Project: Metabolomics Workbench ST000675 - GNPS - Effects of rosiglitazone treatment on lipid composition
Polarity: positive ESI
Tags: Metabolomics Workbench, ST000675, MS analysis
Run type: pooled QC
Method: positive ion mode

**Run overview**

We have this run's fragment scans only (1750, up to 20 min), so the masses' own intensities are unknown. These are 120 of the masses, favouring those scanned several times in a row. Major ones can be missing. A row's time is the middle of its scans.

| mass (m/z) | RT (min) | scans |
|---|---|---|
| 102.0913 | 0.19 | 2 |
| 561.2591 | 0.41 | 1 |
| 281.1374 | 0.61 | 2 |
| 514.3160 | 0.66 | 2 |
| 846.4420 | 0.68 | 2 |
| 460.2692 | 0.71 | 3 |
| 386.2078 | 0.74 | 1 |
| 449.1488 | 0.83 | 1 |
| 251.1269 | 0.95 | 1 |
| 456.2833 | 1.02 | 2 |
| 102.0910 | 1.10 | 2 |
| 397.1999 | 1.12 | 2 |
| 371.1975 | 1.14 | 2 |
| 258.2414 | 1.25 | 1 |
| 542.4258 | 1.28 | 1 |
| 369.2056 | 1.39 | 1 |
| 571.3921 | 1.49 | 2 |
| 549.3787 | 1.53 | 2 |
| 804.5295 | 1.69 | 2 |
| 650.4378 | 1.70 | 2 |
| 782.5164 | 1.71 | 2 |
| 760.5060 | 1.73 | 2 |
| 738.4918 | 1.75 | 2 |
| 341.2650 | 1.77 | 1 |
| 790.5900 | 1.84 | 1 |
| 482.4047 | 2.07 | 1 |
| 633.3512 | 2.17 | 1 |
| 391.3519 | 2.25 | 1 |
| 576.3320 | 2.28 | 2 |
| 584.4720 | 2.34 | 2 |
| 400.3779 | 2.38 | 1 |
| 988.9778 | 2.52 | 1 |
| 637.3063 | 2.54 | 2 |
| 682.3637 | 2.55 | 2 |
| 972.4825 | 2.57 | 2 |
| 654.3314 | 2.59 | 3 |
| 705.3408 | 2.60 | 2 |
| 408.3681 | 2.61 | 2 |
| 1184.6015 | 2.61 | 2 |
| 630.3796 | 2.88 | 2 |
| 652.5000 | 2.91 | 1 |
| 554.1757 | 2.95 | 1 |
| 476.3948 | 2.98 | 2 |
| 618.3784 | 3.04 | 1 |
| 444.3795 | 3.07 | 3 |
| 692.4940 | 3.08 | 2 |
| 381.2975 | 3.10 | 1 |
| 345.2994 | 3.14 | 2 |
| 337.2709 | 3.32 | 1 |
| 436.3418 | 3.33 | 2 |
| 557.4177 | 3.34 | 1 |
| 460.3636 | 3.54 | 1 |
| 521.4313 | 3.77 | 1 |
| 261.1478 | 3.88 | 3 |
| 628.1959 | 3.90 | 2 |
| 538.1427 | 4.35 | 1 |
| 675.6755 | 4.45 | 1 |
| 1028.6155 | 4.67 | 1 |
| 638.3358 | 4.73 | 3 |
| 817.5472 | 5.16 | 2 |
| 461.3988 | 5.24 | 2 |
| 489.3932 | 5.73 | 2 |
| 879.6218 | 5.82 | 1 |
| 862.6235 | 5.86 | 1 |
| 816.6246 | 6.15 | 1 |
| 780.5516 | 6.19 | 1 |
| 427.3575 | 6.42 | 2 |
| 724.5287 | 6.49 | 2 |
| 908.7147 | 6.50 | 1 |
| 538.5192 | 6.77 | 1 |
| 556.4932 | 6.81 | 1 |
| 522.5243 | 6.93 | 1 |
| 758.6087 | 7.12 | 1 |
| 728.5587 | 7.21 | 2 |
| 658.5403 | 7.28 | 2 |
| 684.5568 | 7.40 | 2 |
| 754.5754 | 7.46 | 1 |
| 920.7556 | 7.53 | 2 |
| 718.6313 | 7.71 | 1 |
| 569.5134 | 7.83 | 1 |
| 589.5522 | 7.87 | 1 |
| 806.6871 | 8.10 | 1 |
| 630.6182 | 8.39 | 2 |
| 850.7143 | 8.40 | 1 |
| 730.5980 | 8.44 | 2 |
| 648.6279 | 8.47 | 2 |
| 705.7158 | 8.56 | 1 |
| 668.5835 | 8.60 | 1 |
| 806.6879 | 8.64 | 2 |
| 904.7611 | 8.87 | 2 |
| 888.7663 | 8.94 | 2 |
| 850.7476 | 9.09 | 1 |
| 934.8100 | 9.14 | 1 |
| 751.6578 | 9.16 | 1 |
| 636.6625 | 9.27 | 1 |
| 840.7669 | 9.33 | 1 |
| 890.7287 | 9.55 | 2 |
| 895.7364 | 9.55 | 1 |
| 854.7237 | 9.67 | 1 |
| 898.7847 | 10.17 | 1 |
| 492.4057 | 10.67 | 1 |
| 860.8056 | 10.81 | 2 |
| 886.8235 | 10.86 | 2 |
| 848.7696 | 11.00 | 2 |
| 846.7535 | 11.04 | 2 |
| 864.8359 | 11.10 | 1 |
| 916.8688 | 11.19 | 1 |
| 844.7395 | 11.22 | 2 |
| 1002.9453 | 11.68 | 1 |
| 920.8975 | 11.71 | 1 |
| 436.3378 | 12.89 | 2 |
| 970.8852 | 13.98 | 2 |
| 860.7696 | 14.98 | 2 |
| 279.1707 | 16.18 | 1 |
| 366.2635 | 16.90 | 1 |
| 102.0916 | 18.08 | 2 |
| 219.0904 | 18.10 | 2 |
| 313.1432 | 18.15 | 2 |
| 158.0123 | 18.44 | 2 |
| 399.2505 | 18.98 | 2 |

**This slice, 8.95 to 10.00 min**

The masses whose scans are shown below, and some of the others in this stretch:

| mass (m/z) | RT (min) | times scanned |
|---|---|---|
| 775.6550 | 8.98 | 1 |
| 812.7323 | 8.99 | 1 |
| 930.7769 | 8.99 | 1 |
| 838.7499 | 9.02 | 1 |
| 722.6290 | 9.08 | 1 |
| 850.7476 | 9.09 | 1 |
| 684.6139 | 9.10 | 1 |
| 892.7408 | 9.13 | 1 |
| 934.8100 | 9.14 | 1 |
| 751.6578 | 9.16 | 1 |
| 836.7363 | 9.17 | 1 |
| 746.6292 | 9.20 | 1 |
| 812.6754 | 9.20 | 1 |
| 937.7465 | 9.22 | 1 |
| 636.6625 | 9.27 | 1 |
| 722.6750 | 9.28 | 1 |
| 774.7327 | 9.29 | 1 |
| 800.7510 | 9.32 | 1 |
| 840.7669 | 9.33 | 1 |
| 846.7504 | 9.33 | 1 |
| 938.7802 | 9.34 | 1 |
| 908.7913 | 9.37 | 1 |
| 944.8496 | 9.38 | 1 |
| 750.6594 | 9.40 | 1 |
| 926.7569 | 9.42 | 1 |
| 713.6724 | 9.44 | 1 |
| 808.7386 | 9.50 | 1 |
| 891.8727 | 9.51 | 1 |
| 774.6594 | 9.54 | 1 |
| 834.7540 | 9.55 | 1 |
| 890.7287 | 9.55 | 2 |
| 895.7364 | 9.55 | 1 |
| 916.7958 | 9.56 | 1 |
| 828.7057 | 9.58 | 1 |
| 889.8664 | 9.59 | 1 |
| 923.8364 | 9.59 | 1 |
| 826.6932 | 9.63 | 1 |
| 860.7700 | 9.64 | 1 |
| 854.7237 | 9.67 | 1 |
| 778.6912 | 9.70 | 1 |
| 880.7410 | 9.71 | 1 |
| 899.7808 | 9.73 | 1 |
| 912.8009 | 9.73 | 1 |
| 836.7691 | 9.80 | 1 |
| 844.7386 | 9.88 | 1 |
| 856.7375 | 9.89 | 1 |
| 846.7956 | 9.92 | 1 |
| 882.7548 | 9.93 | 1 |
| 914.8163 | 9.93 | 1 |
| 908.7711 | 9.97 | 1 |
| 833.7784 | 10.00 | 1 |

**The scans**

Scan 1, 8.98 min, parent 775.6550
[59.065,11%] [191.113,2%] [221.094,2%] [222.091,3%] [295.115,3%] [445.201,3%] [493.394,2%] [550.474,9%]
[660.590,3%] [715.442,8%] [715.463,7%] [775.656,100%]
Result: Ion formula C47H87N2O6+; adduct and structure open. Another ion of the same compound would help confirm this.

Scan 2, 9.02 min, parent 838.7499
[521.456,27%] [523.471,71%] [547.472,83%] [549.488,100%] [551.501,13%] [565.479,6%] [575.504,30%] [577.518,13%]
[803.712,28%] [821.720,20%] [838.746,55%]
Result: Ion C51H100NO7+, likely [M+NH4]+ of C51H96O7; structure open.
Annotated peaks:
- 838.746 = precursor
- 821.720 = C51H97O7+
- 803.712 = C51H95O6+
- 577.518 = C37H69O4+
- 549.488 = C35H65O4+
- 523.471 = C33H63O4+
- 521.456 = C33H61O4+

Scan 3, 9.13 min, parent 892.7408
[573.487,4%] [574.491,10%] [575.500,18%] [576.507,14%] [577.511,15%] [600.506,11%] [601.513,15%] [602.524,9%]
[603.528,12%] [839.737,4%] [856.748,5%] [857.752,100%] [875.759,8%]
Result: Best ion formula, uncertain: C57H98NO6+.

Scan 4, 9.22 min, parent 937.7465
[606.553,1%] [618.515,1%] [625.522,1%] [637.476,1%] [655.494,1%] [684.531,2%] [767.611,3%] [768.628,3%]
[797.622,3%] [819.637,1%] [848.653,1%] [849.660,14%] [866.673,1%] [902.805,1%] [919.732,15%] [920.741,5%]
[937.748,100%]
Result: Ion formula C57H102NaO8+; adduct and structure open. Class: Glycerolipids. Another ion of the same compound would help confirm this.
Annotated peaks:
- 937.748 = precursor
- 920.741 = C57H101NaO7+•
- 849.660 = C52H90NaO7+

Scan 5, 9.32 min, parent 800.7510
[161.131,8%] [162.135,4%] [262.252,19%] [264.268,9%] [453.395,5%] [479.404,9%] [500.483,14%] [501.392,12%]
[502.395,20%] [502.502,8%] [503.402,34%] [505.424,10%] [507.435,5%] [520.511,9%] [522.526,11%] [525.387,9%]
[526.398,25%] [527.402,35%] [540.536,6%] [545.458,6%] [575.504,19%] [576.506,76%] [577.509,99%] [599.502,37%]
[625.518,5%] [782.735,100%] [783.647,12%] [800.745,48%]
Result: Best ion formula, uncertain: C52H98NO4+. A better scan would help confirm this.

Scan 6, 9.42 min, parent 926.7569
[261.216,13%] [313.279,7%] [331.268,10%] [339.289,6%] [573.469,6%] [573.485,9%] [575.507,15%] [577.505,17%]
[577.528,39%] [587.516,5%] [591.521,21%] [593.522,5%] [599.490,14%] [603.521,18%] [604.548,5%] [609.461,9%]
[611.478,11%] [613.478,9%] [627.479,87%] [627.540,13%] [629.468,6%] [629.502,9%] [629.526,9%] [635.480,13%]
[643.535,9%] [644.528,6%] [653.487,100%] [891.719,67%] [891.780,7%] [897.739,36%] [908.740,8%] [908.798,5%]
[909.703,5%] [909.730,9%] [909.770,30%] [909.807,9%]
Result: Best ion formula, uncertain: C54H105NO8P+.

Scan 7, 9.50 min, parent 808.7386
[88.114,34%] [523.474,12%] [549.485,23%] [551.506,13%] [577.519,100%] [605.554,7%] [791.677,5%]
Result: Ion formula C50H98NO6+; adduct and structure open. Class: Glycerolipids.
Annotated peaks:
- 605.554 = C39H73O4+
- 577.519 = C37H69O4+
- 551.506 = C35H67O4+
- 523.474 = C33H63O4+

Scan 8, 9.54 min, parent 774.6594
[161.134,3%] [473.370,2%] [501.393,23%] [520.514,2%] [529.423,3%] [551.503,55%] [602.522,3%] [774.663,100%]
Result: Ion C48H88NO6+, likely [M+NH4]+ of C48H84O6; structure open. Class: Glycerolipids.
Annotated peaks:
- 774.663 = precursor
- 551.503 = C35H67O4+
- 529.423 = C34H57O4+
- 501.393 = C32H53O4+

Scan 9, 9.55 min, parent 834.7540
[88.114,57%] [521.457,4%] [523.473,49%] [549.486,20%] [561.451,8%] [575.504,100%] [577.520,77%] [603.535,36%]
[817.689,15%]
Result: Ion formula C52H100NO6+; adduct and structure open. Class: Glycerolipids.
Annotated peaks:
- 603.535 = C39H71O4+
- 577.520 = C37H69O4+
- 575.504 = C37H67O4+
- 549.486 = C35H65O4+
- 523.473 = C33H63O4+
- 521.457 = C33H61O4+

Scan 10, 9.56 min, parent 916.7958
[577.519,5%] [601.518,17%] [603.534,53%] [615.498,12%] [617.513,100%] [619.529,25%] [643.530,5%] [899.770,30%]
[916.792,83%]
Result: C57H102O7, [M+NH4]+: TG 54:4;O or an isomer (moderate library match). Only the total of carbons and double bonds is known.
Annotated peaks:
- 916.792 = precursor
- 899.770 = C57H103O7+
- 617.513 = C39H69O5+
- 603.534 = C39H71O4+

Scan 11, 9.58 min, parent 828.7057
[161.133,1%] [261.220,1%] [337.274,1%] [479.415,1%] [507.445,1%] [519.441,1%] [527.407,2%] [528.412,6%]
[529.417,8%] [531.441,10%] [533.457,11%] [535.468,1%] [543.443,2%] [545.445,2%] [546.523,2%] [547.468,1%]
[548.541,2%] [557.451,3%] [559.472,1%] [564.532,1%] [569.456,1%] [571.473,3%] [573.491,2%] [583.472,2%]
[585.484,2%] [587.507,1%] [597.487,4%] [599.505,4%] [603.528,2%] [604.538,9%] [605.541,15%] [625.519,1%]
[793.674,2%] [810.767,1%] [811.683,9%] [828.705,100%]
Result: Ion formula C52H94NO6+; adduct and structure open. Class: Glycerolipids.
Annotated peaks:
- 828.705 = precursor
- 811.683 = C52H91O6+
- 793.674 = C52H89O5+
- 625.519 = C41H69O4+
- 605.541 = C38H71NO4+•
- 599.505 = C39H67O4+
- 597.487 = C39H65O4+
- 587.507 = C38H67O4+
- 583.472 = C38H63O4+
- 573.491 = C37H65O4+
- 571.473 = C37H63O4+
- 569.456 = C37H61O4+
- 559.472 = C36H63O4+
- 548.541 = C36H70NO2+
- 546.523 = C36H68NO2+
- 545.445 = C34H59NO4+•
- 543.443 = C35H59O4+
- 533.457 = C34H61O4+
- 531.441 = C34H59O4+
- 519.441 = C33H59O4+
- 337.274 = C21H37O3+
- 161.133 = C12H17+

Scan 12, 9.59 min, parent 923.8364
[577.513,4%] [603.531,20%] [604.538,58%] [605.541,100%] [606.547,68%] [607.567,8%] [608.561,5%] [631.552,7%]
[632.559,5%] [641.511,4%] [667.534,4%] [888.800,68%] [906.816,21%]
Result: Losses from the precursor: NH3 to 906.816, H2O + NH3 to 888.800.

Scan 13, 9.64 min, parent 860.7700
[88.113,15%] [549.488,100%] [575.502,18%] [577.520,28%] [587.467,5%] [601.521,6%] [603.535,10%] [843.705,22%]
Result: Ion C54H102NO6+, likely [M+NH4]+ of C54H98O6; structure open. Class: Glycerolipids.
Annotated peaks:
- 603.535 = C39H71O4+
- 601.521 = C39H69O4+
- 577.520 = C37H69O4+
- 575.502 = C37H67O4+
- 549.488 = C35H65O4+

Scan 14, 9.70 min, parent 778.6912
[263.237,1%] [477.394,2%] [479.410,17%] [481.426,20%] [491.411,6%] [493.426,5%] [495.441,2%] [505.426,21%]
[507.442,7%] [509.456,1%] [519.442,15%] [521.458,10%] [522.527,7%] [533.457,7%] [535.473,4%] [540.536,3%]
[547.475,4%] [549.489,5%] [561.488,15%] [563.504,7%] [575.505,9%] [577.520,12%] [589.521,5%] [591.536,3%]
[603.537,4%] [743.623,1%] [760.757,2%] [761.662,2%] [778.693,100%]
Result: Ion formula C48H92NO6+; adduct and structure open.
Annotated peaks:
- 778.693 = precursor
- 603.537 = C39H71O4+
- 591.536 = C38H71O4+
- 589.521 = C38H69O4+
- 577.520 = C37H69O4+
- 575.505 = C37H67O4+
- 563.504 = C36H67O4+
- 561.488 = C36H65O4+
- 549.489 = C35H65O4+
- 547.475 = C35H63O4+
- 540.536 = C34H70NO3+
- 535.473 = C34H63O4+
- 533.457 = C34H61O4+
- 522.527 = C34H68NO2+
- 521.458 = C33H61O4+
- 519.442 = C33H59O4+
- 509.456 = C32H61O4+
- 507.442 = C32H59O4+
- 505.426 = C32H57O4+
- 495.441 = C31H59O4+
- 493.426 = C31H57O4+
- 491.411 = C31H55O4+
- 481.426 = C30H57O4+
- 479.410 = C30H55O4+
- 477.394 = C30H53O4+
- 263.237 = C18H31O+

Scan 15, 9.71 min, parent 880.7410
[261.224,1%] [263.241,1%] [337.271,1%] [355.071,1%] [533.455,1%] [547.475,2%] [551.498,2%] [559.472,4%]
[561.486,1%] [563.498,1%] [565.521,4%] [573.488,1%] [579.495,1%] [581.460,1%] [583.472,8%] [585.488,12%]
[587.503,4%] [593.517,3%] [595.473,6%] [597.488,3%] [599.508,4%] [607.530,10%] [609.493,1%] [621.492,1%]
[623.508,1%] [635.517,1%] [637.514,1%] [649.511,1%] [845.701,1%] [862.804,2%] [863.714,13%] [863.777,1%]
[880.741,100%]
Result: [M+NH4]+ of TG 53:7, C56H94O6 (rule-based lipid annotation).
Annotated peaks:
- 880.741 = precursor
- 863.714 = C56H95O6+
- 845.701 = C56H93O5+
- 623.508 = C41H67O4+
- 621.492 = C41H65O4+
- 607.530 = C38H71O5+
- 599.508 = C39H67O4+
- 597.488 = C39H65O4+
- 595.473 = C39H63O4+
- 593.517 = C37H69O5+
- 587.503 = C38H67O4+
- 585.488 = C38H65O4+
- 583.472 = C38H63O4+
- 581.460 = C38H61O4+
- 573.488 = C37H65O4+
- 565.521 = C36H69O4+
- 561.486 = C36H65O4+
- 559.472 = C36H63O4+
- 547.475 = C35H63O4+
- 533.455 = C34H61O4+

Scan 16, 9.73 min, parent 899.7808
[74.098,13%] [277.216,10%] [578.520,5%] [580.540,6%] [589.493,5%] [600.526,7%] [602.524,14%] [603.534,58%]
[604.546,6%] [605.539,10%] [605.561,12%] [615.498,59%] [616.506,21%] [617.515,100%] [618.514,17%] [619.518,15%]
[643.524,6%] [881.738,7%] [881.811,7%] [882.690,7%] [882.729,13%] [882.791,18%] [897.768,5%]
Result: Best ion formula, uncertain: C56H103N2O6+. Another ion of the same compound would help confirm this.
Annotated peaks:
- 618.514 = C38H68NO5+
- 617.515 = C39H69O5+
- 616.506 = C39H68O5+•
- 615.498 = C39H67O5+
- 605.561 = C38H73N2O3+
- 589.493 = C36H65N2O4+
- 277.216 = C18H29O2+

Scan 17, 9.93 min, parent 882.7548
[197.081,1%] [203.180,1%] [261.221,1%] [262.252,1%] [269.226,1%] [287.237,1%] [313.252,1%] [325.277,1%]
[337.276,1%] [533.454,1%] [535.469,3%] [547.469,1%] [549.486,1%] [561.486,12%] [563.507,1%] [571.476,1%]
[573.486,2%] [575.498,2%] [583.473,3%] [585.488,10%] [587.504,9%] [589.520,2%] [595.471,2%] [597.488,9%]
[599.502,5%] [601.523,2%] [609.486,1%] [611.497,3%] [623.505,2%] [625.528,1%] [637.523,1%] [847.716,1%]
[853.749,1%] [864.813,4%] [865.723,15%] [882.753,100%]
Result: Level 3: TG 53:6 | C56H96O6 | [M+NH4]+.
Annotated peaks:
- 882.753 = precursor
- 847.716 = C56H95O5+
- 637.523 = C42H69O4+
- 623.505 = C41H67O4+
- 609.486 = C40H65O4+
- 601.523 = C39H69O4+
- 599.502 = C39H67O4+
- 597.488 = C39H65O4+
- 595.471 = C39H63O4+
- 589.520 = C38H69O4+
- 587.504 = C38H67O4+
- 585.488 = C38H65O4+
- 583.473 = C38H63O4+
- 573.486 = C37H65O4+
- 571.476 = C37H63O4+
- 563.507 = C36H67O4+
- 561.486 = C36H65O4+
- 549.486 = C35H65O4+
- 337.276 = C21H37O3+
- 313.252 = C22H33O+
- 287.237 = C20H31O+
- 269.226 = C20H29+
- 262.252 = C18H32N+
- 261.221 = C18H29O+
- 203.180 = C15H23+
- 197.081 = C10H13O4+

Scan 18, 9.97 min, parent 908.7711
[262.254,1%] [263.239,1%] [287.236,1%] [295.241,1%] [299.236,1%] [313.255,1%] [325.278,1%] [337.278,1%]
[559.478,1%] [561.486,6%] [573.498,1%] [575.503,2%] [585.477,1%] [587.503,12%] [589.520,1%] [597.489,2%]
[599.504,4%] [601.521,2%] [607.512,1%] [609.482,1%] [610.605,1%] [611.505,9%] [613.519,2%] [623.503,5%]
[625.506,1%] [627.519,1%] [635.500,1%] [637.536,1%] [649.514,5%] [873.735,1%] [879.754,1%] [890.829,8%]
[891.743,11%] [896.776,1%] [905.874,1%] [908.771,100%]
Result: Level 3: TG 55:7 | C58H98O6 | [M+NH4]+. Only the total of carbons and double bonds is known.
Annotated peaks:
- 908.771 = precursor
- 891.743 = C58H99O6+
- 873.735 = C58H97O5+
- 623.503 = C41H67O4+
- 613.519 = C40H69O4+
- 611.505 = C40H67O4+
- 607.512 = C41H67O3+
- 601.521 = C39H69O4+
- 599.504 = C39H67O4+
- 597.489 = C39H65O4+
- 589.520 = C38H69O4+
- 587.503 = C38H67O4+
- 575.503 = C37H67O4+
- 561.486 = C36H65O4+
- 337.278 = C24H35N+•
- 313.255 = C22H33O+
- 295.241 = C22H31+
- 287.236 = C20H31O+
- 263.239 = C18H31O+
- 262.254 = C18H32N+

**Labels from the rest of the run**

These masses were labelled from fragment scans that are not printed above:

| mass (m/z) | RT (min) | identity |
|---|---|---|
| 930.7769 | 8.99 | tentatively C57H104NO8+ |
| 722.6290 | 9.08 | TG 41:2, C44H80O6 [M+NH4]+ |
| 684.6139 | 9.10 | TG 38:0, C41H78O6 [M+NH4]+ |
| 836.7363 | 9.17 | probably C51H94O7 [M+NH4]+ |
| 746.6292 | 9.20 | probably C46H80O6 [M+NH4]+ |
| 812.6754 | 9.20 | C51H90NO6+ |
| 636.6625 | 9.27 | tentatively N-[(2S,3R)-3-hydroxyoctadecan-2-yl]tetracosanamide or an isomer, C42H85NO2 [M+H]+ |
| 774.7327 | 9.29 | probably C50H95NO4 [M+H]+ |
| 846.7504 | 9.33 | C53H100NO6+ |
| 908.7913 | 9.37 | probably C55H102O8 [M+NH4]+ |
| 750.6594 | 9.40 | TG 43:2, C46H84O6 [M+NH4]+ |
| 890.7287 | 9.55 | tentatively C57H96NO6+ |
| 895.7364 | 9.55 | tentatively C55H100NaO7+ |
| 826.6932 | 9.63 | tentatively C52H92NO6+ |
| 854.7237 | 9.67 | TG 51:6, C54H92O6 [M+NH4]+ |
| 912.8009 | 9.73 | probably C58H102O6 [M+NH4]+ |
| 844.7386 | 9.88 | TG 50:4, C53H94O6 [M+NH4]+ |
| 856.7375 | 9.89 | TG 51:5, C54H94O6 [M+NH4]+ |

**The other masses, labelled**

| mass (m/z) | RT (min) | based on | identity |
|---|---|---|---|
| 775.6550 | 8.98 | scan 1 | probably C47H87N2O6+ |
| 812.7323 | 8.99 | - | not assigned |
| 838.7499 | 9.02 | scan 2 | probably C51H96O7 [M+NH4]+ |
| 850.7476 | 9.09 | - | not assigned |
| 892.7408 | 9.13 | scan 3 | tentatively C57H98NO6+ |
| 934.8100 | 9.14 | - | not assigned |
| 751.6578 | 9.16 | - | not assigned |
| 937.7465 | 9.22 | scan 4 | probably C57H102NaO8+ |
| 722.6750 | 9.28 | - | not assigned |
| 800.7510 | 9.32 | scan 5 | tentatively C52H98NO4+ |
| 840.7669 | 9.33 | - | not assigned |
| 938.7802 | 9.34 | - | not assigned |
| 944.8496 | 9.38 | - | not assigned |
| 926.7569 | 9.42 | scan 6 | tentatively C54H105NO8P+ |
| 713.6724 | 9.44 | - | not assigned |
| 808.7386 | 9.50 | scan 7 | C50H98NO6+ |
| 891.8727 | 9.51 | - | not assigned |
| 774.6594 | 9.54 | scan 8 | probably C48H84O6 [M+NH4]+ |
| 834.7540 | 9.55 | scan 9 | C52H100NO6+ |
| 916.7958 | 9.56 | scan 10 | tentatively TG 54:4;O or an isomer, C57H102O7 [M+NH4]+ |
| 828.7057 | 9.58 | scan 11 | C52H94NO6+ |
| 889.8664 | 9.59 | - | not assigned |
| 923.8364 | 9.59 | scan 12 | not assigned |
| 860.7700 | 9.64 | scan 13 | probably C54H98O6 [M+NH4]+ |
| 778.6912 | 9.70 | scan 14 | C48H92NO6+ |
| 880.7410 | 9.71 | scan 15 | TG 53:7, C56H94O6 [M+NH4]+ |
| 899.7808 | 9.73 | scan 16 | tentatively C56H103N2O6+ |
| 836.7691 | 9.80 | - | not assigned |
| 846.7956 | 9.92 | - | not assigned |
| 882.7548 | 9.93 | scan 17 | TG 53:6, C56H96O6 [M+NH4]+ |
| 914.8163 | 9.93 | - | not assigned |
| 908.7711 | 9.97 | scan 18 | TG 55:7, C58H98O6 [M+NH4]+ |
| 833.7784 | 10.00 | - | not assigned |